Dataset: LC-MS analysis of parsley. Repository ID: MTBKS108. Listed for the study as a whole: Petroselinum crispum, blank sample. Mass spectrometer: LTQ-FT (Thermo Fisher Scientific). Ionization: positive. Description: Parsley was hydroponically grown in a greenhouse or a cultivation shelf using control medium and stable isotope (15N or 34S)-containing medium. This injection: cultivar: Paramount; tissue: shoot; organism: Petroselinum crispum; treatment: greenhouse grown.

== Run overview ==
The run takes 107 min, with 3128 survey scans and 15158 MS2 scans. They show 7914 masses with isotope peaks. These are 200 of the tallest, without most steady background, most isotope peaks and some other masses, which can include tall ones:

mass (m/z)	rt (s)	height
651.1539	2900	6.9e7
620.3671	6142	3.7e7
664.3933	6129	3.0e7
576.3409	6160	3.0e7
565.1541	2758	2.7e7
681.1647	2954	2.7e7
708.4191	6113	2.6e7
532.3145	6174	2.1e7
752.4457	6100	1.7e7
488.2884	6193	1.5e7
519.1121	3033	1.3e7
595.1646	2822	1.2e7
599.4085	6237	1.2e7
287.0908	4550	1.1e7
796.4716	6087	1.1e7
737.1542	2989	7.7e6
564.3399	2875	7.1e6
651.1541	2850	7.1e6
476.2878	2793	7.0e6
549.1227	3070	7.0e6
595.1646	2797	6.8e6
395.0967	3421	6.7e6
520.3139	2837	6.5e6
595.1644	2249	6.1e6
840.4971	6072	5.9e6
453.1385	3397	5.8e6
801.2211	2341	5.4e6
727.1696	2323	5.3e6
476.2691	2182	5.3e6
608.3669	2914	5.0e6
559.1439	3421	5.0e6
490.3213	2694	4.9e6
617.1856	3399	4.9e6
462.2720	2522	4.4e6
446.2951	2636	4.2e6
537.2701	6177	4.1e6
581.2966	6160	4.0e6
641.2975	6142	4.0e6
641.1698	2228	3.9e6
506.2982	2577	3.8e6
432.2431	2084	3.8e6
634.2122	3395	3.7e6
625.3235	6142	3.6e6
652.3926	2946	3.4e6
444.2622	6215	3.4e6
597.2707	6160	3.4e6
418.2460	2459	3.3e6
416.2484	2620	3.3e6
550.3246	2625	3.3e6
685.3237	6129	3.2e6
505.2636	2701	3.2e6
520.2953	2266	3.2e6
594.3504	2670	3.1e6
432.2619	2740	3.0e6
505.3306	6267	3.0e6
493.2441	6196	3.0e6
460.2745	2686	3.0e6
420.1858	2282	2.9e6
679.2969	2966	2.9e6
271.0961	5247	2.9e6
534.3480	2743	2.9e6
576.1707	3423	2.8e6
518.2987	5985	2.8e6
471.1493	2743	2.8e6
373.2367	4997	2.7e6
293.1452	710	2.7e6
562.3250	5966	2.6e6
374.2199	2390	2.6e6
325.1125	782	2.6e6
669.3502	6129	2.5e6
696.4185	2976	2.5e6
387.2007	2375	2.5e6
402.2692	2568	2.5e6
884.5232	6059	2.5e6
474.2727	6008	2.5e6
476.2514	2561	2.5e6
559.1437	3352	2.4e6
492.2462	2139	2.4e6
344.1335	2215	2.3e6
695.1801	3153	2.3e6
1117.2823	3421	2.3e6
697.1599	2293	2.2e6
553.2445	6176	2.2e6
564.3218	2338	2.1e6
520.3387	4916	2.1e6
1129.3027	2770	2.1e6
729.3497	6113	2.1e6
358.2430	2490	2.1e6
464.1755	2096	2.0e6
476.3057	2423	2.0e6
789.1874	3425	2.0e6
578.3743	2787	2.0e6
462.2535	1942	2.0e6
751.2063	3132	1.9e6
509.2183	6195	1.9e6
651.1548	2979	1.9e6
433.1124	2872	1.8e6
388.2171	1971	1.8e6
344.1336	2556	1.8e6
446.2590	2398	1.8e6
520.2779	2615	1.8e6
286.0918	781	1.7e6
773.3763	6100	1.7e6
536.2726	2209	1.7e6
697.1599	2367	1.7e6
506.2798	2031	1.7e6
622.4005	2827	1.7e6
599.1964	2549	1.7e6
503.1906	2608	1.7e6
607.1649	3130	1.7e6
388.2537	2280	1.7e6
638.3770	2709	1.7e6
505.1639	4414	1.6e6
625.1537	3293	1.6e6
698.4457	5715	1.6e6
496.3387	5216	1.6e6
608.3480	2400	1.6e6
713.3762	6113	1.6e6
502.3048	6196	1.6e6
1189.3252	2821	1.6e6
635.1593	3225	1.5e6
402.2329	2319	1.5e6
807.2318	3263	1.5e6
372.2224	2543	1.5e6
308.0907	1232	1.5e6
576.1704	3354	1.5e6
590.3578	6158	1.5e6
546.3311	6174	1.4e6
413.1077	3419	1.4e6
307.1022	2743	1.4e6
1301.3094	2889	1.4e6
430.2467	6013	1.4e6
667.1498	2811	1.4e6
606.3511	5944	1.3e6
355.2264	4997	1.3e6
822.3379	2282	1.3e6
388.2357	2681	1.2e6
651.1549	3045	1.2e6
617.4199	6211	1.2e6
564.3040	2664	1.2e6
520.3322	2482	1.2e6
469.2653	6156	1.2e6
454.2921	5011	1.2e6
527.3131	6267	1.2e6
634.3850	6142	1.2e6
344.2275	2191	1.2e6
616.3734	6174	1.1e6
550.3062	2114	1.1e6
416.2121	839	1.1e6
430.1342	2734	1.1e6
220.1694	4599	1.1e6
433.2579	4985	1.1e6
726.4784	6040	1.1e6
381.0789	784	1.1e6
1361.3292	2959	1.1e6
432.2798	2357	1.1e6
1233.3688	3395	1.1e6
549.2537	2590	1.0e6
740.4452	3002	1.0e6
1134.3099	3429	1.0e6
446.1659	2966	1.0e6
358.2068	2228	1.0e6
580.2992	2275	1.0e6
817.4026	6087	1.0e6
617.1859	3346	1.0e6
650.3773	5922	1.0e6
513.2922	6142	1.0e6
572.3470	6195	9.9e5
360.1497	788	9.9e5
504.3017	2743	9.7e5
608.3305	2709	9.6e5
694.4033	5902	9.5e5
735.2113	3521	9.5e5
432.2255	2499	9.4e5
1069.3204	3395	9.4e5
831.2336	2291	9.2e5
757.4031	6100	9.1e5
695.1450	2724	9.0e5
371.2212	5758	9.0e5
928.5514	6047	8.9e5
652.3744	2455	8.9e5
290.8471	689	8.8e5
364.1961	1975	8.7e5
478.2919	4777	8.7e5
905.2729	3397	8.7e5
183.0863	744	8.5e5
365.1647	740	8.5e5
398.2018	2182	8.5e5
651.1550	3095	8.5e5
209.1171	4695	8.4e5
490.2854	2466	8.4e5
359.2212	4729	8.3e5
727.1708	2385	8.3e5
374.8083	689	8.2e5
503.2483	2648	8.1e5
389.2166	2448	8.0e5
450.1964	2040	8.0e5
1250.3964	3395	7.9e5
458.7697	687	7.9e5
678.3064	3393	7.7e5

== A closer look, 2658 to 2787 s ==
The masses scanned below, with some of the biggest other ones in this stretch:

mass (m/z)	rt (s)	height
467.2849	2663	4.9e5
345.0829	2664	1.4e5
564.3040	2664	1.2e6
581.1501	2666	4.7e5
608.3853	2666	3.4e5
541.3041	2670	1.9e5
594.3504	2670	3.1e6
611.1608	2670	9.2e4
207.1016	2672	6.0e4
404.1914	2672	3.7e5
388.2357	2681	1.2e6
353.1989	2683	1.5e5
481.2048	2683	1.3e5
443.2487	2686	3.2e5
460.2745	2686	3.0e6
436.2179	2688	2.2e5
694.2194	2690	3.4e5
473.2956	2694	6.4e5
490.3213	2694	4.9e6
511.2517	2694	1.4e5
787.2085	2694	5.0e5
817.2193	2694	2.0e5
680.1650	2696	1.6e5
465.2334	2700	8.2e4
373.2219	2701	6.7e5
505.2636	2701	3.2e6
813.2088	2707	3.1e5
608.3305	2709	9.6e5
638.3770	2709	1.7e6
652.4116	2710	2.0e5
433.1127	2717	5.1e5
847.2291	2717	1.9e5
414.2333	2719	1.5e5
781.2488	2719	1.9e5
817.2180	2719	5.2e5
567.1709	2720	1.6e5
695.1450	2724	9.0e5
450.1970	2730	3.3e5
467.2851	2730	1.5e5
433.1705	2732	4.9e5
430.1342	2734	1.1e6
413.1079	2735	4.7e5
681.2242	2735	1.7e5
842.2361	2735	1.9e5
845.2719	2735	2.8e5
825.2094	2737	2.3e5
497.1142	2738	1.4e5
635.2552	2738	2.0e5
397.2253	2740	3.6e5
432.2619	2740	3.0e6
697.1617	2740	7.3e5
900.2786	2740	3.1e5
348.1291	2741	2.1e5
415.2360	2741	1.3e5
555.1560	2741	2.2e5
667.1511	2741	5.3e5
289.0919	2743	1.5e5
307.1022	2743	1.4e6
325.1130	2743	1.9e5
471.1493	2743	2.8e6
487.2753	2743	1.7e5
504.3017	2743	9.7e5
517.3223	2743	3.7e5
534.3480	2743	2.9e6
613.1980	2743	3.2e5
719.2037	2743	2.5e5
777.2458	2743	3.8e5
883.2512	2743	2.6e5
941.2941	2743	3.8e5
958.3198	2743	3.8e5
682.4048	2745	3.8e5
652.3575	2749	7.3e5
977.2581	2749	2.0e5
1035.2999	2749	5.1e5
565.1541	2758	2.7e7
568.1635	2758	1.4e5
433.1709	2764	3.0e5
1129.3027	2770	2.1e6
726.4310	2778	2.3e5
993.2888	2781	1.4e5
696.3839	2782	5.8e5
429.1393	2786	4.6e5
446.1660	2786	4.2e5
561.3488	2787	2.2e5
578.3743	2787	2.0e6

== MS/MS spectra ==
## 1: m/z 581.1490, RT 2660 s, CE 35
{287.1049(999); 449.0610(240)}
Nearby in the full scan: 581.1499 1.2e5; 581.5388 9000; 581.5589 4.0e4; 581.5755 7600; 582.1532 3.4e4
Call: Composition C26H29O15+; not identified further. This scan alone may not settle the call.

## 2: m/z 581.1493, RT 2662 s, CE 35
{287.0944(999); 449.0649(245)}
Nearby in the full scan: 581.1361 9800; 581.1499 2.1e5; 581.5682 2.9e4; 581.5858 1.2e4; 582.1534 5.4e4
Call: Composition C26H29O15+; not identified further. This scan alone may not settle the call. Much of the strong signal is not assigned to this ion.

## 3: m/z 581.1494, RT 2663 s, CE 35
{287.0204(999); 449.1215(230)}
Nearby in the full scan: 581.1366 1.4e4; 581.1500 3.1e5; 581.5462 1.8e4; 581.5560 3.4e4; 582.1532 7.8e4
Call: Composition C26H29O15+; not identified further. This scan alone may not settle the call.

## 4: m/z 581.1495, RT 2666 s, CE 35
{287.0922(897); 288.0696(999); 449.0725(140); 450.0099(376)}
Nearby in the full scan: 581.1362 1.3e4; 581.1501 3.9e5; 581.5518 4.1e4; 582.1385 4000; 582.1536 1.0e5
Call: Best ion formula, uncertain: C26H29O15+. Estimated probability 0.65.
Peak formulas, by exact mass:
- 287.0922 C16H15O5+
- 449.0725 C20H17O12+ loss of C6H12O3

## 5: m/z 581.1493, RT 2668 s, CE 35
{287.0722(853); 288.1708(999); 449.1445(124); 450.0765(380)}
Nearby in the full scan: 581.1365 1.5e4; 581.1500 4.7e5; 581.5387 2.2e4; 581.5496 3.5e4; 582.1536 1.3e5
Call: Best ion formula, uncertain: C26H29O15+. This scan alone may not settle the call.

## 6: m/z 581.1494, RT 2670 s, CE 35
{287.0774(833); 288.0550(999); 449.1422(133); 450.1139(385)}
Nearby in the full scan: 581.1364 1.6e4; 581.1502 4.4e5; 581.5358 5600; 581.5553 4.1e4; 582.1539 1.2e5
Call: Best ion formula, uncertain: C26H29O15+. Estimated probability 0.54.
Peak formulas, by exact mass:
- 287.0774 C12H15O8+
- 450.1139 C21H22O11+•

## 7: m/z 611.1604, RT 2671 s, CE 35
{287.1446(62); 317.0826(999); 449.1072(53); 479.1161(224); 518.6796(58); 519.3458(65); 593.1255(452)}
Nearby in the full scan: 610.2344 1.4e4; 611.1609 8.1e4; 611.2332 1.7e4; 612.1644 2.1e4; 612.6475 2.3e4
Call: Best ion formula, uncertain: C27H31O16+. This scan alone may not settle the call.

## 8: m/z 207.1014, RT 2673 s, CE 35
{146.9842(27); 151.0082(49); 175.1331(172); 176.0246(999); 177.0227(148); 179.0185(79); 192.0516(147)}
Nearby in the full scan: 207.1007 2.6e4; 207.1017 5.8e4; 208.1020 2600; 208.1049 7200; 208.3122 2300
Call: Best ion formula, uncertain: C12H15O3+. Much of the strong signal is not assigned to this ion.

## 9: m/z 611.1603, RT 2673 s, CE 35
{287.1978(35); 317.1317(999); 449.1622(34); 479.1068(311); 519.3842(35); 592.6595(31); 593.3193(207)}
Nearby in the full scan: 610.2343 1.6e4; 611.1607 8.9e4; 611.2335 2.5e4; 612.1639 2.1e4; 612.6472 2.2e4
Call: Best ion formula, uncertain: C27H31O16+. This scan alone may not settle the call. Estimated probability 0.81.
Peak formulas, by exact mass:
- 317.1317 C25H17+

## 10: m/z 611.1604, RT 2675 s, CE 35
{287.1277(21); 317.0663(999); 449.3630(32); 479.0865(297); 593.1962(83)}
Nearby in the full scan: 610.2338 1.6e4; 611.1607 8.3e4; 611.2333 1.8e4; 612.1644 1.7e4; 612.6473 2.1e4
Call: Best ion formula, uncertain: C27H31O16+. Estimated probability 0.82.
Peak formulas, by exact mass:
- 317.0663 C16H13O7+

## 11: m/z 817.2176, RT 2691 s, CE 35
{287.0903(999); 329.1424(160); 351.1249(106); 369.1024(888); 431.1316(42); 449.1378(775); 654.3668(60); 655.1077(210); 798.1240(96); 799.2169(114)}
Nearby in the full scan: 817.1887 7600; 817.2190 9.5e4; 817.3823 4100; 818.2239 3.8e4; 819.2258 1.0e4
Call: Best ion formula, uncertain: C38H41O20+. Estimated probability 0.88.
Peak formulas, by exact mass:
- 287.0903 C16H15O5+
- 369.1024 C13H21O12+
- 449.1378 C29H21O5+

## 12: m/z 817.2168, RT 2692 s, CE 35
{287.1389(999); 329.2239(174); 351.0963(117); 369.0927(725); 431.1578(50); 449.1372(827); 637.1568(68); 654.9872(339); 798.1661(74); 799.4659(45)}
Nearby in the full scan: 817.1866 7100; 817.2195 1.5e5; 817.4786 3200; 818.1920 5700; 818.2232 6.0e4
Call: Best ion formula, uncertain: C38H41O20+. This scan alone may not settle the call.

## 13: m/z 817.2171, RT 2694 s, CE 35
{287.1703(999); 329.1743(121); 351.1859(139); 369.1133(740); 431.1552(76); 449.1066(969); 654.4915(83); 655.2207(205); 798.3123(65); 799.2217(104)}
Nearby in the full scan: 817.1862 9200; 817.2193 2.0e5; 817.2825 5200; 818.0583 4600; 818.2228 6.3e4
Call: Best ion formula, uncertain: C38H41O20+. Estimated probability 0.57.
Peak formulas, by exact mass:
- 329.1743 C20H25O4+
- 369.1133 C24H17O4+
- 431.1552 C19H27O11+
- 449.1066 C21H21O11+

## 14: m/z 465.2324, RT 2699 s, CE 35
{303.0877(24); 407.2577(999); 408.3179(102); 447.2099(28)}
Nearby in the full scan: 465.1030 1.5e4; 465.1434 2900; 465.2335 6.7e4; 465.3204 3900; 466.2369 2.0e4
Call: No confident match or formula.

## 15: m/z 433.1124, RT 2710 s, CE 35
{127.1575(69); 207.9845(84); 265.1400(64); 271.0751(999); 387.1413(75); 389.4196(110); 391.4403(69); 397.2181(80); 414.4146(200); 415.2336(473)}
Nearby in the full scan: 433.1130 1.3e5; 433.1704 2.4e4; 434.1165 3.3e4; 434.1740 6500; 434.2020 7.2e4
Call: Best ion formula, uncertain: C21H21O10+. Estimated probability 0.66.
Peak formulas, by exact mass:
- 271.0751 C19H11O2+

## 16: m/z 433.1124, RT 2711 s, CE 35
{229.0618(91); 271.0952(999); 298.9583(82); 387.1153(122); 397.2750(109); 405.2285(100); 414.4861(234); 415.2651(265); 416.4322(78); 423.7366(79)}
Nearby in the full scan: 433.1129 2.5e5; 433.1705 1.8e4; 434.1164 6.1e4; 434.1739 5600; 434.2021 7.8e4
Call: Best ion formula, uncertain: C21H21O10+.

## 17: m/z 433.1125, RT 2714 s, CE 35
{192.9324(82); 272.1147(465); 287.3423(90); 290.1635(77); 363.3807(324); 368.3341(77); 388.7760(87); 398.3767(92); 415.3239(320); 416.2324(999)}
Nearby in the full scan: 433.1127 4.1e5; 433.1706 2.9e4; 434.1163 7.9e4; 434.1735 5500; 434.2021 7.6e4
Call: Best ion formula, uncertain: C21H21O10+. Much of the strong signal is not assigned to this ion.

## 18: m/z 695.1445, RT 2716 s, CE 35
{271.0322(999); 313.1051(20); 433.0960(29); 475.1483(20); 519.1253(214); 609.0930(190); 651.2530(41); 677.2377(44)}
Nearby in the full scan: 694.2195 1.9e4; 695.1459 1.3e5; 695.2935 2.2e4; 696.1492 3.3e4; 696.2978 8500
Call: Candidate ion formulas, none certain: C24H32N4O18P+ 0.16.

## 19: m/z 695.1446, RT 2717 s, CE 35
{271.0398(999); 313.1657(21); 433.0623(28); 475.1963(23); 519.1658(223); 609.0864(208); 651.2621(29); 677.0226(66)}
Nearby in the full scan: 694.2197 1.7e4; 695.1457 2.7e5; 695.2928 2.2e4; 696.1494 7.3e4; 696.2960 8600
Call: Level 4: C30H30O19 | [M+H]+.
Peak formulas, by exact mass:
- 609.0864 C29H21O15+

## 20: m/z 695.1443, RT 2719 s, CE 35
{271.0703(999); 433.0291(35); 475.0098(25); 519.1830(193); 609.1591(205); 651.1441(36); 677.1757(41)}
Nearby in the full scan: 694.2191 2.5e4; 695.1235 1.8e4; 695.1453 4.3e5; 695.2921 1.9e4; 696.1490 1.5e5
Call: Candidate ion formulas, none certain: C22H37N2O19P2+ 0.08.

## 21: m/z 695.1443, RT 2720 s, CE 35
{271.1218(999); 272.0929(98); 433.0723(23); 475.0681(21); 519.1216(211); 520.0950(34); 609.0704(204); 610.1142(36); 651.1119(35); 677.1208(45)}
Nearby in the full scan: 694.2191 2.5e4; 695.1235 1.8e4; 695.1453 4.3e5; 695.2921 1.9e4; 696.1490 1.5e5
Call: Candidate ion formulas, none certain: C24H32N4O18P+ 0.10.

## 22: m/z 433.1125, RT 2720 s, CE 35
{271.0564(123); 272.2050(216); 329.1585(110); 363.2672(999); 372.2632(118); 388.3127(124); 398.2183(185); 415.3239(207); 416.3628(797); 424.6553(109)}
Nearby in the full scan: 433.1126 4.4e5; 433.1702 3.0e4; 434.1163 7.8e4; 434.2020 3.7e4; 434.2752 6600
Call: Best ion formula, uncertain: C21H21O10+. Much of the strong signal is not assigned to this ion.

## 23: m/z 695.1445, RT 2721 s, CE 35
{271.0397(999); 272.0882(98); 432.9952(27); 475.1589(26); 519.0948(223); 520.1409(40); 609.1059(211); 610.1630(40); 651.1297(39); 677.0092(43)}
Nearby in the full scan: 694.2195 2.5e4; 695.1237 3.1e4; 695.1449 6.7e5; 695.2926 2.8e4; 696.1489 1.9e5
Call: Candidate ion formulas, none certain: C24H32N4O18P+ 0.17.

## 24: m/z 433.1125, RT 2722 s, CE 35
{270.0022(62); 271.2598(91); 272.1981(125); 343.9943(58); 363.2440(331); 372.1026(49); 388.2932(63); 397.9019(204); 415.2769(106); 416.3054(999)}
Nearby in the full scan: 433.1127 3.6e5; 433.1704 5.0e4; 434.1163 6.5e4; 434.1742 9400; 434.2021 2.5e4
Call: Best ion formula, uncertain: C21H21O10+. Much of the strong signal is not assigned to this ion.

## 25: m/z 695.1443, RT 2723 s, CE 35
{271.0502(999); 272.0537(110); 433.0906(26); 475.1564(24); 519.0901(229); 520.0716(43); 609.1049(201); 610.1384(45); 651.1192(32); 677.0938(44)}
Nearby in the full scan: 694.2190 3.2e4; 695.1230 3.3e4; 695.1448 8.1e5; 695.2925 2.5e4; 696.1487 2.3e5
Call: Candidate ion formulas, none certain: C24H32N4O18P+ 0.11.

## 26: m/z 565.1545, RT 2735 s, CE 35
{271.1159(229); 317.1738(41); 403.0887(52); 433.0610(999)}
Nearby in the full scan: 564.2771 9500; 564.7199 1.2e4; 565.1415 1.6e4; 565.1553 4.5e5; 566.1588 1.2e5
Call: Best ion formula, uncertain: C26H29O14+. This scan alone may not settle the call. Estimated probability 0.80.
Peak formulas, by exact mass:
- 317.1738 C19H25O4+
- 403.0887 C16H19O12+ loss of C10H10O2
- 433.0610 C16H17O14+ loss of C10H12

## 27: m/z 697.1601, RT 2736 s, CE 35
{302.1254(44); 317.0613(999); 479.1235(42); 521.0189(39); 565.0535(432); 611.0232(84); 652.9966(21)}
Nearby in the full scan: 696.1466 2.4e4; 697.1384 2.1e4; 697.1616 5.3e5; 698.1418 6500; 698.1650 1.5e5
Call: Best ion formula, uncertain: C30H33O19+.

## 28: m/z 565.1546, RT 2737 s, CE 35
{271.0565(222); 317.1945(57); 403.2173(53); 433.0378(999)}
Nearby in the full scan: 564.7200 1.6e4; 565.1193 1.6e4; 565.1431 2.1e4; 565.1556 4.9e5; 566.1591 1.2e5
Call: Composition C26H29O14+; not identified further. This scan alone may not settle the call.

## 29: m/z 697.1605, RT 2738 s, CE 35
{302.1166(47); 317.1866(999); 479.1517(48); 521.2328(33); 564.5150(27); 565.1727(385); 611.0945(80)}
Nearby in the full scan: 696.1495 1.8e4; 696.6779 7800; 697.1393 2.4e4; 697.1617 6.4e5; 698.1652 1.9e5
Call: Candidate ion formulas, none certain: C22H39N2O19P2+ 0.09.

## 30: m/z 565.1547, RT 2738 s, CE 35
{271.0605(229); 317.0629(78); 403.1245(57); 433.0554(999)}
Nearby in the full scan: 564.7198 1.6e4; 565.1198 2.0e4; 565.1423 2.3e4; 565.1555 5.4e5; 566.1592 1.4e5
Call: Best ion formula, uncertain: C26H29O14+. Estimated probability 0.68.
Candidates for C26H28O14 [M+H]+, with the chance of each:
- Apiin, O=c1cc(-c2ccc(O)cc2)oc2cc(OC3OC(CO)C(O)C(O)C3OC3OCC(O)(CO)C3O)cc(O)c12, p=17%
- other, p=83%
Peak formulas, by exact mass:
- 271.0605 C15H11O5+
- 403.1245 C17H23O11+ loss of C9H6O3
- 433.0554 C23H13O9+

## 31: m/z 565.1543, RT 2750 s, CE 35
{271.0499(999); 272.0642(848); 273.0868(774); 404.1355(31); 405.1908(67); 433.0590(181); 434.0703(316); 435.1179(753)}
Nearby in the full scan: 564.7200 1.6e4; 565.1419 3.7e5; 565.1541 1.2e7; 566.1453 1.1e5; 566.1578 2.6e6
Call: Candidate ion formulas, none certain: C20H30N4O13P+ 0.18.

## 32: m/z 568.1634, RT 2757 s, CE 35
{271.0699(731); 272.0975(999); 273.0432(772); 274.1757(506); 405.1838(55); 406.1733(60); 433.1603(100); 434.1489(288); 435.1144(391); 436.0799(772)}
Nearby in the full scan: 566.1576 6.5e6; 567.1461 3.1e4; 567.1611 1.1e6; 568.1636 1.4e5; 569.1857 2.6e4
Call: Candidate ion formulas, none certain: C17H34N3O16S+ 0.15.

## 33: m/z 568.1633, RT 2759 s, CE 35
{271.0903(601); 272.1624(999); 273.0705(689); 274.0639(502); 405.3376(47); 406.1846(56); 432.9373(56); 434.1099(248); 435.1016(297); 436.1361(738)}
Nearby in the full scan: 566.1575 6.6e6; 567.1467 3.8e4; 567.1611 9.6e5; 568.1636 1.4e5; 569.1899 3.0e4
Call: Candidate ion formulas, none certain: C23H31NNaO14+ 0.31.

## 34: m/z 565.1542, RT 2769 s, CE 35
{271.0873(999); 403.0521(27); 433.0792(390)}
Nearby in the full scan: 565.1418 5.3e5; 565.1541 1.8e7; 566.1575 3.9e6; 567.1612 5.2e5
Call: Best ion formula, uncertain: C26H29O14+. This scan alone may not settle the call. Much of the strong signal is not assigned to this ion.

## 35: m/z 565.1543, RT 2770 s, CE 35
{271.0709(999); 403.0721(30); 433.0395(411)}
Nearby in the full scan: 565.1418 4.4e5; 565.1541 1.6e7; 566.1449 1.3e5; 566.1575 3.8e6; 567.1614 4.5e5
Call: Best ion formula, uncertain: C26H29O14+. This scan alone may not settle the call. Much of the strong signal is not assigned to this ion.

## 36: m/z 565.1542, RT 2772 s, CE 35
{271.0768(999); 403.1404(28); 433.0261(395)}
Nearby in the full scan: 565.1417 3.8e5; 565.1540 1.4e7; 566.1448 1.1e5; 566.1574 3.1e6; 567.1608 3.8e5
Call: Best ion formula, uncertain: C26H29O14+. This scan alone may not settle the call.

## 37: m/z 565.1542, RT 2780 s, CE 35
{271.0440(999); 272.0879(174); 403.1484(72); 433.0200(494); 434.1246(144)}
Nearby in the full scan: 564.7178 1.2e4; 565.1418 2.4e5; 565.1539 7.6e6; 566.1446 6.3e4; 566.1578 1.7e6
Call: Best ion formula, uncertain: C26H29O14+. This scan alone may not settle the call. Estimated probability 0.77.
Candidates for C26H28O14 [M+H]+, with the chance of each:
- CC(=O)OCC1OC(OC2=CC(=O)c3c(O)c(C)c(C)c(O)c3C2=O)C(OC(C)=O)C(OC(C)=O)C1OC(C)=O, p=13%
- other, p=87%
Peak formulas, by exact mass:
- 271.0440 C11H11O8+
- 272.0879 C12H16O7+•

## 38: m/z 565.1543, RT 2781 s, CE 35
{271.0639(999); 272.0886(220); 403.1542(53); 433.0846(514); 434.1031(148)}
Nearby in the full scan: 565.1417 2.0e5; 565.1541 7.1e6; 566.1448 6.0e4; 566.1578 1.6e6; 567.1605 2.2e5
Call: Best ion formula, uncertain: C26H29O14+. This scan alone may not settle the call.

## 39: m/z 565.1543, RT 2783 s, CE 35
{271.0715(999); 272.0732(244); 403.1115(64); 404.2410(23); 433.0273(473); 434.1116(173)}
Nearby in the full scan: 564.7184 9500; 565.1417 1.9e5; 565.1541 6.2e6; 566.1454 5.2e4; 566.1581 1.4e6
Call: Best ion formula, uncertain: C26H29O14+. This scan alone may not settle the call. Much of the strong signal is not assigned to this ion.

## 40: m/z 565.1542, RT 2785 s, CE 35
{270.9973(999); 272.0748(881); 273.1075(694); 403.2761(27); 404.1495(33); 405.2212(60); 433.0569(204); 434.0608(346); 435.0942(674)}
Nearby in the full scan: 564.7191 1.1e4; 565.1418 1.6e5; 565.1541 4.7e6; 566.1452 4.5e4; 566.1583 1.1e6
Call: Best ion formula, uncertain: C26H29O14+. This scan alone may not settle the call.

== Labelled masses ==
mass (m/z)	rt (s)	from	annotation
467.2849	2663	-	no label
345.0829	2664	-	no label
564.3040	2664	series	probably a PEG-type polymer or detergent, one of a series with steps of C2H4O
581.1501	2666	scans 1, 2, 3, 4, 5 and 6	probably C26H29O15+
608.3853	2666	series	probably a PEG-type polymer or detergent, one of a series with steps of C2H4O
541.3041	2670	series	probably a PEG-type polymer or detergent, one of a series with steps of C2H4O
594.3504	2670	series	probably a PEG-type polymer or detergent, one of a series with steps of C2H4O
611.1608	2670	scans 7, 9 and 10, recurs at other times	tentatively C27H31O16+ (perhaps background, or a peak's tail)
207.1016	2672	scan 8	tentatively C12H15O3+ (the spectrum may be mixed)
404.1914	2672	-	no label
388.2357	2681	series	probably a PEG-type polymer or detergent, one of a series with steps of C2H4O
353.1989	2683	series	probably a PEG-type polymer or detergent, one of a series with steps of C2H4O
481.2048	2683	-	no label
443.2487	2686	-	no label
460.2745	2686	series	probably a PEG-type polymer or detergent, one of a series with steps of C2H4O
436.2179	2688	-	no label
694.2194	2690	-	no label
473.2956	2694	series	probably a PEG-type polymer or detergent, one of a series with steps of C2H4O
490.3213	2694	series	probably a PEG-type polymer or detergent, one of a series with steps of C2H4O
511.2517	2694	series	probably a PEG-type polymer or detergent, one of a series with steps of C2H4O
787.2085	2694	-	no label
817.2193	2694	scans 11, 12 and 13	tentatively C38H41O20+
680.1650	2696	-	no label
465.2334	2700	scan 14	no label
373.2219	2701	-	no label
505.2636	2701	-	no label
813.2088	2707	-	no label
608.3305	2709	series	probably a PEG-type polymer or detergent, one of a series with steps of C2H4O
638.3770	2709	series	probably a PEG-type polymer or detergent, one of a series with steps of C2H4O
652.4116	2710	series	probably a PEG-type polymer or detergent, one of a series with steps of C2H4O
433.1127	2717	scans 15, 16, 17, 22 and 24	tentatively C21H21O10+
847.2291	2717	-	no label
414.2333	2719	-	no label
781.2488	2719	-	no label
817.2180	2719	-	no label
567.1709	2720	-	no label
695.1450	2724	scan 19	probably C30H30O19 [M+H]+
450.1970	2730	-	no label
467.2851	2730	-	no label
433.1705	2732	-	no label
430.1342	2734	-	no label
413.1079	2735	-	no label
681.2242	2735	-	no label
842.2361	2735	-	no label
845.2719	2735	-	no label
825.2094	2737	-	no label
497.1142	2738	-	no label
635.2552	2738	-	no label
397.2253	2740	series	probably a PEG-type polymer or detergent, one of a series with steps of C2H4O
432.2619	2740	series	probably a PEG-type polymer or detergent, one of a series with steps of C2H4O
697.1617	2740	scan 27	tentatively C30H33O19+
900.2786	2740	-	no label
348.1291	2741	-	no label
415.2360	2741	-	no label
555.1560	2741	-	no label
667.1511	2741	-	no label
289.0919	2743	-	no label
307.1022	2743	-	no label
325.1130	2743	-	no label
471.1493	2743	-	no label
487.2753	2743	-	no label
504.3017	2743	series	probably a PEG-type polymer or detergent, one of a series with steps of C2H4O
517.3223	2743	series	probably a PEG-type polymer or detergent, one of a series with steps of C2H4O
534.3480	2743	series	probably a PEG-type polymer or detergent, one of a series with steps of C2H4O
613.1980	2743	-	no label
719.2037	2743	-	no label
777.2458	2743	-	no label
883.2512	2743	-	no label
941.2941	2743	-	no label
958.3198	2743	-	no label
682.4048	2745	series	probably a PEG-type polymer or detergent, one of a series with steps of C2H4O
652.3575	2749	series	probably a PEG-type polymer or detergent, one of a series with steps of C2H4O
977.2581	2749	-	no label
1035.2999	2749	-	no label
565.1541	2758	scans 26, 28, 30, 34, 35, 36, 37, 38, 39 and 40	tentatively C26H29O14+
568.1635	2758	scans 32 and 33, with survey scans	probably an isotope peak of 565.1541
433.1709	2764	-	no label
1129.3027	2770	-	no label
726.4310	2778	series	probably a PEG-type polymer or detergent, one of a series with steps of C2H4O
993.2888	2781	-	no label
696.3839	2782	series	probably a PEG-type polymer or detergent, one of a series with steps of C2H4O
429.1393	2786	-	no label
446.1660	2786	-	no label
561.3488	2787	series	probably a PEG-type polymer or detergent, one of a series with steps of C2H4O
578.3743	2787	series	probably a PEG-type polymer or detergent, one of a series with steps of C2H4O